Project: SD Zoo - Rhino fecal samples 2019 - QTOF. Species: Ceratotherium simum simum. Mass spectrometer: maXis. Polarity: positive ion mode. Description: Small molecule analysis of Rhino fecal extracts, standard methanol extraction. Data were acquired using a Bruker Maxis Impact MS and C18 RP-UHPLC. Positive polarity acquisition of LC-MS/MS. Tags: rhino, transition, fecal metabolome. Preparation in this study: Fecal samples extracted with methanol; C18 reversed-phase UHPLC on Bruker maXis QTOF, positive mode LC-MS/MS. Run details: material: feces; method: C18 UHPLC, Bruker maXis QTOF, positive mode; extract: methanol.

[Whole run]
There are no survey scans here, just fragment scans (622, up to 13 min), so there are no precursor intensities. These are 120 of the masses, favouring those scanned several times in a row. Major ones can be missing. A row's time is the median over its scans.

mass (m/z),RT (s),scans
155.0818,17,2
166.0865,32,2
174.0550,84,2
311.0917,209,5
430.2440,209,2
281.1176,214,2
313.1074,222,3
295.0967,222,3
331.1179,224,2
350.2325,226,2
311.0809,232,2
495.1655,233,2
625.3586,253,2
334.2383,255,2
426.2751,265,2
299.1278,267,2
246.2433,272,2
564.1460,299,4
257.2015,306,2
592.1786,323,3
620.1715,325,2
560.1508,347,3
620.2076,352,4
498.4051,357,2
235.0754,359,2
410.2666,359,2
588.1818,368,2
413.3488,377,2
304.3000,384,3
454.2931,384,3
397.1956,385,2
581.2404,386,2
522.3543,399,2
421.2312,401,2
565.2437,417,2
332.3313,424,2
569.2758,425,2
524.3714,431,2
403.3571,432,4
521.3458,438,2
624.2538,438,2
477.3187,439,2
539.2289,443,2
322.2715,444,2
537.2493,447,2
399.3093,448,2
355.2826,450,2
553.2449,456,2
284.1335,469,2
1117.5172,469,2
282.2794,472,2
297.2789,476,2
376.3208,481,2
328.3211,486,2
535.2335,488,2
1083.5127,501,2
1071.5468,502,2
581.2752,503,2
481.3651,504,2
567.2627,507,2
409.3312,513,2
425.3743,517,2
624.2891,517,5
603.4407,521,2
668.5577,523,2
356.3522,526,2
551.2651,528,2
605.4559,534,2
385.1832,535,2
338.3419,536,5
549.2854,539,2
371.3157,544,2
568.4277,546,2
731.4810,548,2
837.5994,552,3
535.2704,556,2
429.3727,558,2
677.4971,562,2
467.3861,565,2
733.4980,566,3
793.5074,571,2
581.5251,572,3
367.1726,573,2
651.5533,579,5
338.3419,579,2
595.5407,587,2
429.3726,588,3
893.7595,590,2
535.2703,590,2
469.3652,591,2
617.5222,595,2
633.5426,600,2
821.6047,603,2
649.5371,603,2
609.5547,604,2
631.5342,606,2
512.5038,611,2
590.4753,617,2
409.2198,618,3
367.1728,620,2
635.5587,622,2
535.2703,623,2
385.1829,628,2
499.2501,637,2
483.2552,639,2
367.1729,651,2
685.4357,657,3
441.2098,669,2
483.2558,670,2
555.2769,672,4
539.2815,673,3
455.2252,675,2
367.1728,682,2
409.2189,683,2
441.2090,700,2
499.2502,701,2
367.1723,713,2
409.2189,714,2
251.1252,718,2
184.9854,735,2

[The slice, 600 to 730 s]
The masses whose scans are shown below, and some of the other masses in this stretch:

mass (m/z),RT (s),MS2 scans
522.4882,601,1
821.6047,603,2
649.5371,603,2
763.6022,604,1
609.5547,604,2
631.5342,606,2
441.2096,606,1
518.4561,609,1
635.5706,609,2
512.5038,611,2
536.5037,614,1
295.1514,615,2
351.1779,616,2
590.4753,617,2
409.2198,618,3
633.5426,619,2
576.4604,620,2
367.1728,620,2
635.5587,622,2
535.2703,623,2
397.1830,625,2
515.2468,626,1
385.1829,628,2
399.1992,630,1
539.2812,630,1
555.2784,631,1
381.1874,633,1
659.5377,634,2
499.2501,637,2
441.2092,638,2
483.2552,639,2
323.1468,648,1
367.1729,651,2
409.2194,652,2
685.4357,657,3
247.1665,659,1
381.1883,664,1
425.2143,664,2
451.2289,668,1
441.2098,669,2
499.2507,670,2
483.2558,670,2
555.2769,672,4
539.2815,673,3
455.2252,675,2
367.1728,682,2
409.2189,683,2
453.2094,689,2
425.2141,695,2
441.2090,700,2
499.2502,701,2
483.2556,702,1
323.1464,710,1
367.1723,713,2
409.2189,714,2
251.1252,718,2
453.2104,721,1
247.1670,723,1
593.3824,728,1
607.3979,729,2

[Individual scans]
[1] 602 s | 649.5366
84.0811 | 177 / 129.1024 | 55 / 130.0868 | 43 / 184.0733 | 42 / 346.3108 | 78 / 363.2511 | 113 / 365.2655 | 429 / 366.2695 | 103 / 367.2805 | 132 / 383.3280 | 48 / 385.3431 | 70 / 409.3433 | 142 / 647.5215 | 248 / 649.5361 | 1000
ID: Small ions: 130.0868 C6H12NO2+, 129.1024 C6H13N2O+, 84.0811 C5H10N+. No formula scored well. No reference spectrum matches.

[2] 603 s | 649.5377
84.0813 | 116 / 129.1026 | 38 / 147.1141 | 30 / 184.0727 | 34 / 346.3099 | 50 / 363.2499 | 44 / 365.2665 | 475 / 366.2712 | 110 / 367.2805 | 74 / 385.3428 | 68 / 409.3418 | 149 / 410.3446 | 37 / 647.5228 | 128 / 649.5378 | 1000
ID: Small ions: 129.1026 C6H13N2O+, 84.0813 C5H10N+. No formula scored well. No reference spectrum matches.

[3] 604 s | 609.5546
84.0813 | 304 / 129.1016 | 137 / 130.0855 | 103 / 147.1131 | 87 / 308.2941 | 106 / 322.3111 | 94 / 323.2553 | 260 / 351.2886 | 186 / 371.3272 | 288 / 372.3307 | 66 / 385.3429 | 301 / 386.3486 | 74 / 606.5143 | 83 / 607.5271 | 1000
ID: Ion C37H73N2O4+, likely [M+H]+ of C37H72N2O4; structure open. A better scan would help confirm this.
Annotated peaks: 84.0813 C5H10N+ | 129.1016 C6H13N2O+ | 130.0855 C6H12NO2+ | 147.1131 C6H15N2O2+ | 308.2941 C20H38NO+ | 322.3111 C21H40NO+ | 351.2886 C22H39O3+ | 371.3272 C21H43N2O3+ | 385.3429 C22H45N2O3+
Possible structures for C37H72N2O4 [M+H]+ (probability): CCCCCCCCCCCCCCCC(=O)NCCCCC(NC(=O)CCCCCCCCCCCCCC)C(=O)O (in silico) (0.06) | 2,5-bis(hexadecanoylamino)pentanoic acid, CCCCCCCCCCCCCCCC(=O)NCCCC(NC(=O)CCCCCCCCCCCCCCC)C(=O)O (0.06) | CCCCCCCCCCCCCCCC(=O)NC(CCCCNC(=O)CCCCCCCCCCCCCC)C(=O)O (in silico) (0.04) | something else (0.84)

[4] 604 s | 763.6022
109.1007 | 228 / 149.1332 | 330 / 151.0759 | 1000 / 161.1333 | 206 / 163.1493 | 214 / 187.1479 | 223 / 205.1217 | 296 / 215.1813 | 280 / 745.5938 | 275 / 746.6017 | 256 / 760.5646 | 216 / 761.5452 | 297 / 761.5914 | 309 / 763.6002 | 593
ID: Neutral losses: H2O to 745.5938. Small ions: 161.1333 C12H17+, 149.1332 C11H17+, 109.1007 C8H13+. No formula scored well. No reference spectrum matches.

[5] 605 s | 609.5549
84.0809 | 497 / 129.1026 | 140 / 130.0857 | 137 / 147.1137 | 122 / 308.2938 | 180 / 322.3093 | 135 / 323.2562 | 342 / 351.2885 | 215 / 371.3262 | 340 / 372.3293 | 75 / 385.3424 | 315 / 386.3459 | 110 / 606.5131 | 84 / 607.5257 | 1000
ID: Ion C37H73N2O4+, likely [M+H]+ of C37H72N2O4; structure open. Class: Carboxylic acids and derivatives. A better scan would help confirm this.
Annotated peaks: 84.0809 C5H10N+ | 129.1026 C6H13N2O+ | 130.0857 C6H12NO2+ | 147.1137 C6H15N2O2+ | 308.2938 C20H38NO+ | 322.3093 C21H40NO+ | 351.2885 C22H39O3+ | 371.3262 C21H43N2O3+ | 385.3424 C22H45N2O3+
Possible structures for C37H72N2O4 [M+H]+ (probability): CCCCCCCCCCCCCCCC(=O)NCCCCC(NC(=O)CCCCCCCCCCCCCC)C(=O)O (in silico) (0.06) | 2,5-bis(hexadecanoylamino)pentanoic acid, CCCCCCCCCCCCCCCC(=O)NCCCC(NC(=O)CCCCCCCCCCCCCCC)C(=O)O (0.06) | CCCCCCCCCCCCCCCC(=O)NC(CCCCNC(=O)CCCCCCCCCCCCCC)C(=O)O (in silico) (0.04) | something else (0.84)

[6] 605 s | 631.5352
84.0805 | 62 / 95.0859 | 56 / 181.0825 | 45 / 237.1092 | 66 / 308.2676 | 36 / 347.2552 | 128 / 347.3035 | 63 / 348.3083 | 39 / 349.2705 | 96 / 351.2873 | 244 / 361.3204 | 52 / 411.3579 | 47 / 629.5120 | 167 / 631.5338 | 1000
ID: Comes out with scan 3, and together they fit one molecule, C37H72N2O4, as [M+H]+ there and [M+Na]+ here. Going by this scan only: Small ions: 95.0859 C7H11+, 84.0805 C5H10N+. No formula scored well. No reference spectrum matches.

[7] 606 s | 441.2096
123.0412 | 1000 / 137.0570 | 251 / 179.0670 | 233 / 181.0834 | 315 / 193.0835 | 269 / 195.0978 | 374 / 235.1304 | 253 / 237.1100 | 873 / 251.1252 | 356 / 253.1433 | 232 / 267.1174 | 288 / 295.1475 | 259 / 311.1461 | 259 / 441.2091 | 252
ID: Ion C20H34NaO9+, likely [M+Na]+ of C20H34O9; structure open.
Annotated peaks: 137.0570 C6H10NaO2+ | 181.0834 C8H14NaO3+ | 193.0835 C9H14NaO3+ | 235.1304 C12H20NaO3+ | 251.1252 C12H20NaO4+ | 253.1433 C14H21O4+ | 311.1461 C14H24NaO6+ | 441.2091 precursor

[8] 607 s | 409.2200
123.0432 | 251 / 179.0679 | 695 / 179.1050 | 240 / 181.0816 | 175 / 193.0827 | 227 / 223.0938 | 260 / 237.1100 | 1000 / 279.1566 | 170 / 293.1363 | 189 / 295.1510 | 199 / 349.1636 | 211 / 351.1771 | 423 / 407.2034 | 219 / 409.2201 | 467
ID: No formula scored well. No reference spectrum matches.

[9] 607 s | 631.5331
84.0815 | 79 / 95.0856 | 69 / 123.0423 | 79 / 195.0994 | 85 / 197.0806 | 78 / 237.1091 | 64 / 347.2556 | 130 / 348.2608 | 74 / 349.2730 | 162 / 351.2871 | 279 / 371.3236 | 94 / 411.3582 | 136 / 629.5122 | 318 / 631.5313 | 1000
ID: Appears at about the same time as scan 3, and together they fit one molecule, C37H72N2O4, as [M+H]+ there and [M+Na]+ here. From this scan alone: Small ions: 95.0856 C7H11+, 84.0815 C5H10N+. No formula scored well. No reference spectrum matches.

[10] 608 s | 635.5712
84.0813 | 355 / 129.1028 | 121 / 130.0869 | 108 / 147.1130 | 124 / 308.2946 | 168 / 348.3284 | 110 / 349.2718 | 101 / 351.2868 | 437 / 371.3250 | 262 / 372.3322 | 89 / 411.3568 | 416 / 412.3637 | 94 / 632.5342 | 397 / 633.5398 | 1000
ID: Small ions: 147.1130 C6H15N2O2+, 130.0869 C6H12NO2+, 129.1028 C6H13N2O+, 84.0813 C5H10N+. No formula scored well. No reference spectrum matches.

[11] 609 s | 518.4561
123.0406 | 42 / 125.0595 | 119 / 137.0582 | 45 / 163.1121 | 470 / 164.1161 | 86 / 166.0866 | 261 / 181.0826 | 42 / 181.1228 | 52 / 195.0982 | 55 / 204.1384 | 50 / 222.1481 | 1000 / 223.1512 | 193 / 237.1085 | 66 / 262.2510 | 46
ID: Tentative formulas, best first: C33H60NO3+, score 0.76. Top candidate: [M+H]+ of C33H59NO3. Under C33H60NO3+: assigned product ions: 222.1481 C13H20NO2+, 204.1384 C13H18NO+, 181.1228 C11H17O2+, 166.0866 C9H12NO2+, 163.1121 C11H15O+, 125.0595 C7H9O2+. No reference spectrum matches.

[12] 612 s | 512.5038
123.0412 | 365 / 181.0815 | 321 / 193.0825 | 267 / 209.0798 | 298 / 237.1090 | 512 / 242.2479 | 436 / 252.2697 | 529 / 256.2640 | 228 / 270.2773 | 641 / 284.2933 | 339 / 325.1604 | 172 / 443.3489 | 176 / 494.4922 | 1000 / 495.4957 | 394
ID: Ion C32H66NO3+, likely [M+H]+ of C32H65NO3; structure open. Much of the strong signal is not assigned to this ion.

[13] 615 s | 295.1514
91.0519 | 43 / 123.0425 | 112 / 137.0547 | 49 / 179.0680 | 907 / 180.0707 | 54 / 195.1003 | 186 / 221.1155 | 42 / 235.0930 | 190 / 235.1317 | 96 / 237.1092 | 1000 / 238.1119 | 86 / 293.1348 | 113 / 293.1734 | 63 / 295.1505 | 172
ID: Tentative composition C14H24NaO5+.
Annotated peaks: 179.0680 C8H12NaO3+ | 195.1003 C9H16NaO3+ | 221.1155 C11H18NaO3+ (loss of C3H6O2) | 235.1317 C12H20NaO3+ (loss of C2H4O2) | 295.1505 precursor
Possible structures for C14H24O5 [M+Na]+ (probability): 1,2-bis[(4S)-2,2-dimethyl-1,3-dioxolan-4-yl]but-3-en-2-ol, C=CC(O)(CC1COC(C)(C)O1)C1COC(C)(C)O1 (0.16) | something else (0.84)

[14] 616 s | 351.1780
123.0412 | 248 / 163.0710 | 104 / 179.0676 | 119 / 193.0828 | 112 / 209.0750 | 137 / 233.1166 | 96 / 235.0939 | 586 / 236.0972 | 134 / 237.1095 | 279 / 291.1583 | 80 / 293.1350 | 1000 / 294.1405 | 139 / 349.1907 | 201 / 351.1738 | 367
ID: Ion C17H28NaO6+, likely [M+Na]+ of C17H28O6; structure open.
Annotated peaks: 179.0676 C8H12NaO3+ | 193.0828 C9H14NaO3+ | 233.1166 C14H17O3+ | 235.0939 C11H16NaO4+ | 293.1350 C14H22NaO5+ (loss of C3H6O)

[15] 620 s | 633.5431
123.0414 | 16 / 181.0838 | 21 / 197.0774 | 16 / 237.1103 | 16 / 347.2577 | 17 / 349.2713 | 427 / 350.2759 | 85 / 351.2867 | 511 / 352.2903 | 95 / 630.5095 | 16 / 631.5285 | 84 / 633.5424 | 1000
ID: Tentative formulas, best first: C35H73N2O7+, score 0.11. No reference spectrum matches.

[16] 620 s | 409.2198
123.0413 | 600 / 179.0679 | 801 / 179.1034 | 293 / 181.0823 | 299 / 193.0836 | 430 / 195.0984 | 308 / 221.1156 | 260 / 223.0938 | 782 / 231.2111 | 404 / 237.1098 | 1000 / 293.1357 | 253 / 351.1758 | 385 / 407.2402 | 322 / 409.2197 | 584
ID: Tentative composition C20H34NaO7+. The call may need more than this one scan.
Annotated peaks: 179.0679 C8H12NaO3+ | 193.0836 C9H14NaO3+ | 195.0984 C9H16NaO3+ | 221.1156 C11H18NaO3+ | 223.0938 C10H16NaO4+ | 231.2111 C17H27+ | 293.1357 C14H22NaO5+ | 409.2197 precursor

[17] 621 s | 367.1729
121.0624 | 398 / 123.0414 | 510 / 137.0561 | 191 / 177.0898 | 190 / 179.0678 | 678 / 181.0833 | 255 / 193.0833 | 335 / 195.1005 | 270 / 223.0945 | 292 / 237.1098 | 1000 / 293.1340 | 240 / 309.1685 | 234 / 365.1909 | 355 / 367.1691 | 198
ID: Ion C17H28NaO7+, likely [M+Na]+ of C17H28O7; structure open. A better scan would help confirm this.
Annotated peaks: 121.0624 C6H10NaO+ | 177.0898 C9H14NaO2+ | 179.0678 C8H12NaO3+ | 181.0833 C8H14NaO3+ | 193.0833 C9H14NaO3+ | 223.0945 C10H16NaO4+ | 367.1691 precursor

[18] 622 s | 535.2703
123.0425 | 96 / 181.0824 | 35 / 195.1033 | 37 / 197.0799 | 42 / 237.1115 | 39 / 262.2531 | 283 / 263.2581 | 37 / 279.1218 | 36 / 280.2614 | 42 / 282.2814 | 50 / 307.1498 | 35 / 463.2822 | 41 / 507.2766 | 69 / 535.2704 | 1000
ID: Neutral losses: CO to 507.2766. No formula scored well. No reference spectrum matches.

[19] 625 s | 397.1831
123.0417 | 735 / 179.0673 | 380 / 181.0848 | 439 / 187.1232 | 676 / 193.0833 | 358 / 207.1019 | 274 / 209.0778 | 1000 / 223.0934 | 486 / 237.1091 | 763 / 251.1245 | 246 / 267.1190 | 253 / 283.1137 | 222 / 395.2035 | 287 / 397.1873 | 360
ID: Ion C18H30NaO8+, likely [M+Na]+ of C18H30O8; structure open. A better scan would help confirm this.
Annotated peaks: 179.0673 C8H12NaO3+ | 193.0833 C9H14NaO3+ | 207.1019 C12H15O3+ | 209.0778 C9H14NaO4+ | 223.0934 C10H16NaO4+ | 251.1245 C12H20NaO4+ | 397.1873 precursor

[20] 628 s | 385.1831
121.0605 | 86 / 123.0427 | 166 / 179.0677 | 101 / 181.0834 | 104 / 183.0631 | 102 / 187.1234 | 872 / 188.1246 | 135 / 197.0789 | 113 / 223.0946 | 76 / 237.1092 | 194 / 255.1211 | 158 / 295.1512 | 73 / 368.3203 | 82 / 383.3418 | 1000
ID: Tentative composition C17H30NaO8+. This ion alone may not settle the call. Much of the strong signal is not assigned to this ion.

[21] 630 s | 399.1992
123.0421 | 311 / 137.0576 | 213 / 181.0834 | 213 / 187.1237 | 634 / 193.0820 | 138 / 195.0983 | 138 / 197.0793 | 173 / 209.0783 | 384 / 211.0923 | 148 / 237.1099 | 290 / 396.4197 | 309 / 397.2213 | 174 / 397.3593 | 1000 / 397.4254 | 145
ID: Tentative composition C18H32NaO8+. This ion alone may not settle the call.

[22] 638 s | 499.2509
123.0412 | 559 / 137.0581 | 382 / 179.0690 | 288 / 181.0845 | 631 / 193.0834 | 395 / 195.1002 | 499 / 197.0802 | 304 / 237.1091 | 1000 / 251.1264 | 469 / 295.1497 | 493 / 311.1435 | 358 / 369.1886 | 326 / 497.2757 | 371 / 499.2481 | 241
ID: No formula scored well. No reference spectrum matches.

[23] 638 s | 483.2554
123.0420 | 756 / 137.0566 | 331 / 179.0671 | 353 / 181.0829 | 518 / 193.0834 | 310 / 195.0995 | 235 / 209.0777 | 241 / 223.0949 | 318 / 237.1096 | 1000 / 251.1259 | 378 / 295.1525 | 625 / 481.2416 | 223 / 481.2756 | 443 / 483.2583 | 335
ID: Tentative composition C23H40NaO9+. A better scan would help confirm this.
Annotated peaks: 137.0566 C6H10NaO2+ | 181.0829 C8H14NaO3+ | 193.0834 C9H14NaO3+ | 195.0995 C9H16NaO3+ | 209.0777 C9H14NaO4+ | 223.0949 C10H16NaO4+ | 251.1259 C12H20NaO4+ | 295.1525 C14H24NaO5+ | 483.2583 precursor

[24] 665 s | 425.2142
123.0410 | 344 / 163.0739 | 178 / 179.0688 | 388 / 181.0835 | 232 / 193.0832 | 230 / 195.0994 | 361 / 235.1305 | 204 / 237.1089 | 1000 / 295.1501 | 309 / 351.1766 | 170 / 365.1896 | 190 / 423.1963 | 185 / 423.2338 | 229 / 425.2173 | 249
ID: Ion C20H34NaO8+, likely [M+Na]+ of C20H34O8; structure open.
Annotated peaks: 163.0739 C8H12NaO2+ | 179.0688 C8H12NaO3+ | 181.0835 C8H14NaO3+ | 193.0832 C9H14NaO3+ | 195.0994 C9H16NaO3+ | 235.1305 C12H20NaO3+ | 351.1766 C17H28NaO6+ (loss of C3H6O2) | 425.2173 precursor

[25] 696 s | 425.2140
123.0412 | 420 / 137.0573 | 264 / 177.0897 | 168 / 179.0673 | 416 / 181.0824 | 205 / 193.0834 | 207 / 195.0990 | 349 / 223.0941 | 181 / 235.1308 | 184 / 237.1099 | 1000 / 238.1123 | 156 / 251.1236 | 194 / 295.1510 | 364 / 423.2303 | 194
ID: Ion C20H34NaO8+, likely [M+Na]+ of C20H34O8; structure open.
Annotated peaks: 137.0573 C6H10NaO2+ | 177.0897 C9H14NaO2+ | 179.0673 C8H12NaO3+ | 193.0834 C9H14NaO3+ | 195.0990 C9H16NaO3+ | 223.0941 C10H16NaO4+ | 235.1308 C12H20NaO3+ | 295.1510 C14H24NaO5+

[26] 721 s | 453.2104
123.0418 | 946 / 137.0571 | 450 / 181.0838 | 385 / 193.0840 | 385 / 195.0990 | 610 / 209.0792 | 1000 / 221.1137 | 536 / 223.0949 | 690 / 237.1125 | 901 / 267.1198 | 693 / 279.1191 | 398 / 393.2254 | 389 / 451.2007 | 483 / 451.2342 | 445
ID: Ion C21H34NaO9+, likely [M+Na]+ of C21H34O9; structure open.
Annotated peaks: 137.0571 C6H10NaO2+ | 181.0838 C8H14NaO3+ | 193.0840 C9H14NaO3+ | 195.0990 C9H16NaO3+ | 209.0792 C9H14NaO4+ | 223.0949 C10H16NaO4+ | 267.1198 C12H20NaO5+

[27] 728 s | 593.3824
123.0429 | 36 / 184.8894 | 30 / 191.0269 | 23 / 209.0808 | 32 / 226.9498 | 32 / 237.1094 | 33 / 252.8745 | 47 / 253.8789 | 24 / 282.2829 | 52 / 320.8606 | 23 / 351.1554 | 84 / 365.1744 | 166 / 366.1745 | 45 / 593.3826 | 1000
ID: Tentative composition C35H54NaO6+.

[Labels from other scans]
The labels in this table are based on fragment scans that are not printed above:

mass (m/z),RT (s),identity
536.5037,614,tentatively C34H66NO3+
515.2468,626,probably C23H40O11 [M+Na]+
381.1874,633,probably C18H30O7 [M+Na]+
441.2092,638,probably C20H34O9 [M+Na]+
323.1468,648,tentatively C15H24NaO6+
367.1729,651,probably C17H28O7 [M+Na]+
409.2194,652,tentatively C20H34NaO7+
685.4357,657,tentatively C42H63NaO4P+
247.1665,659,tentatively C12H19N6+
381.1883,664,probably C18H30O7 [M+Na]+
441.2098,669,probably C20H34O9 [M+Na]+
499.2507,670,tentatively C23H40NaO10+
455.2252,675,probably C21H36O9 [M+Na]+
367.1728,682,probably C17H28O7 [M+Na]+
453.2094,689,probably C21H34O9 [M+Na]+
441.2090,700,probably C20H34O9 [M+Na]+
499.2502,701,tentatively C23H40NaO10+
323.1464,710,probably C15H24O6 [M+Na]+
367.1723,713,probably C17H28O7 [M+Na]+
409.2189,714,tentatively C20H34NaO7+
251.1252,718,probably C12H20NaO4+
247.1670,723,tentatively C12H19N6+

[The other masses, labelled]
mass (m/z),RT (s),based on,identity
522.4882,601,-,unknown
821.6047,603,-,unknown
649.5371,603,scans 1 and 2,unknown
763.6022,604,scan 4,unknown
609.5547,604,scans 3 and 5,probably C37H72N2O4 [M+H]+
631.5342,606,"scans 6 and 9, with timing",probably [M+Na]+ of the molecule that gives 609.5547 (C37H72N2O4)
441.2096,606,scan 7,probably C20H34O9 [M+Na]+
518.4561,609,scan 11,unknown
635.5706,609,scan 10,unknown
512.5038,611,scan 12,probably C32H65NO3 [M+H]+ (the spectrum may be mixed)
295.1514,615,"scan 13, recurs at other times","tentatively C14H24NaO5+ (perhaps background, or a peak's tail)"
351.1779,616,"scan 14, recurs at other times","probably C17H28O6 [M+Na]+ (perhaps background, or a peak's tail)"
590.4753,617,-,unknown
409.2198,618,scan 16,tentatively C20H34NaO7+
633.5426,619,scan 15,unknown
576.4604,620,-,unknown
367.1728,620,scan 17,probably C17H28O7 [M+Na]+
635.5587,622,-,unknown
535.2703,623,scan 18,unknown
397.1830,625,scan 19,probably C18H30O8 [M+Na]+
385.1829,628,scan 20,tentatively C17H30NaO8+ (the spectrum may be mixed)
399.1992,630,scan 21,tentatively C18H32NaO8+
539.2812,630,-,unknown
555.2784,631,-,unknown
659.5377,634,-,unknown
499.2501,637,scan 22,unknown
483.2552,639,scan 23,tentatively C23H40NaO9+
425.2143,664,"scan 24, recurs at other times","probably C20H34O8 [M+Na]+ (perhaps background, or a peak's tail)"
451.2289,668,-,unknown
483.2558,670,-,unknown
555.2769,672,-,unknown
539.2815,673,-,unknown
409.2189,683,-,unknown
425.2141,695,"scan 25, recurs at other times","probably C20H34O8 [M+Na]+ (perhaps background, or a peak's tail)"
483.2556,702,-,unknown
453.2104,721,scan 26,probably C21H34O9 [M+Na]+
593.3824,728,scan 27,tentatively C35H54NaO6+
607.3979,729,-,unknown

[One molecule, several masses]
- At 604 s, 2 masses probably come from one molecule, C37H72N2O4: 609.5547 [M+H]+ and 631.5342 [M+Na]+.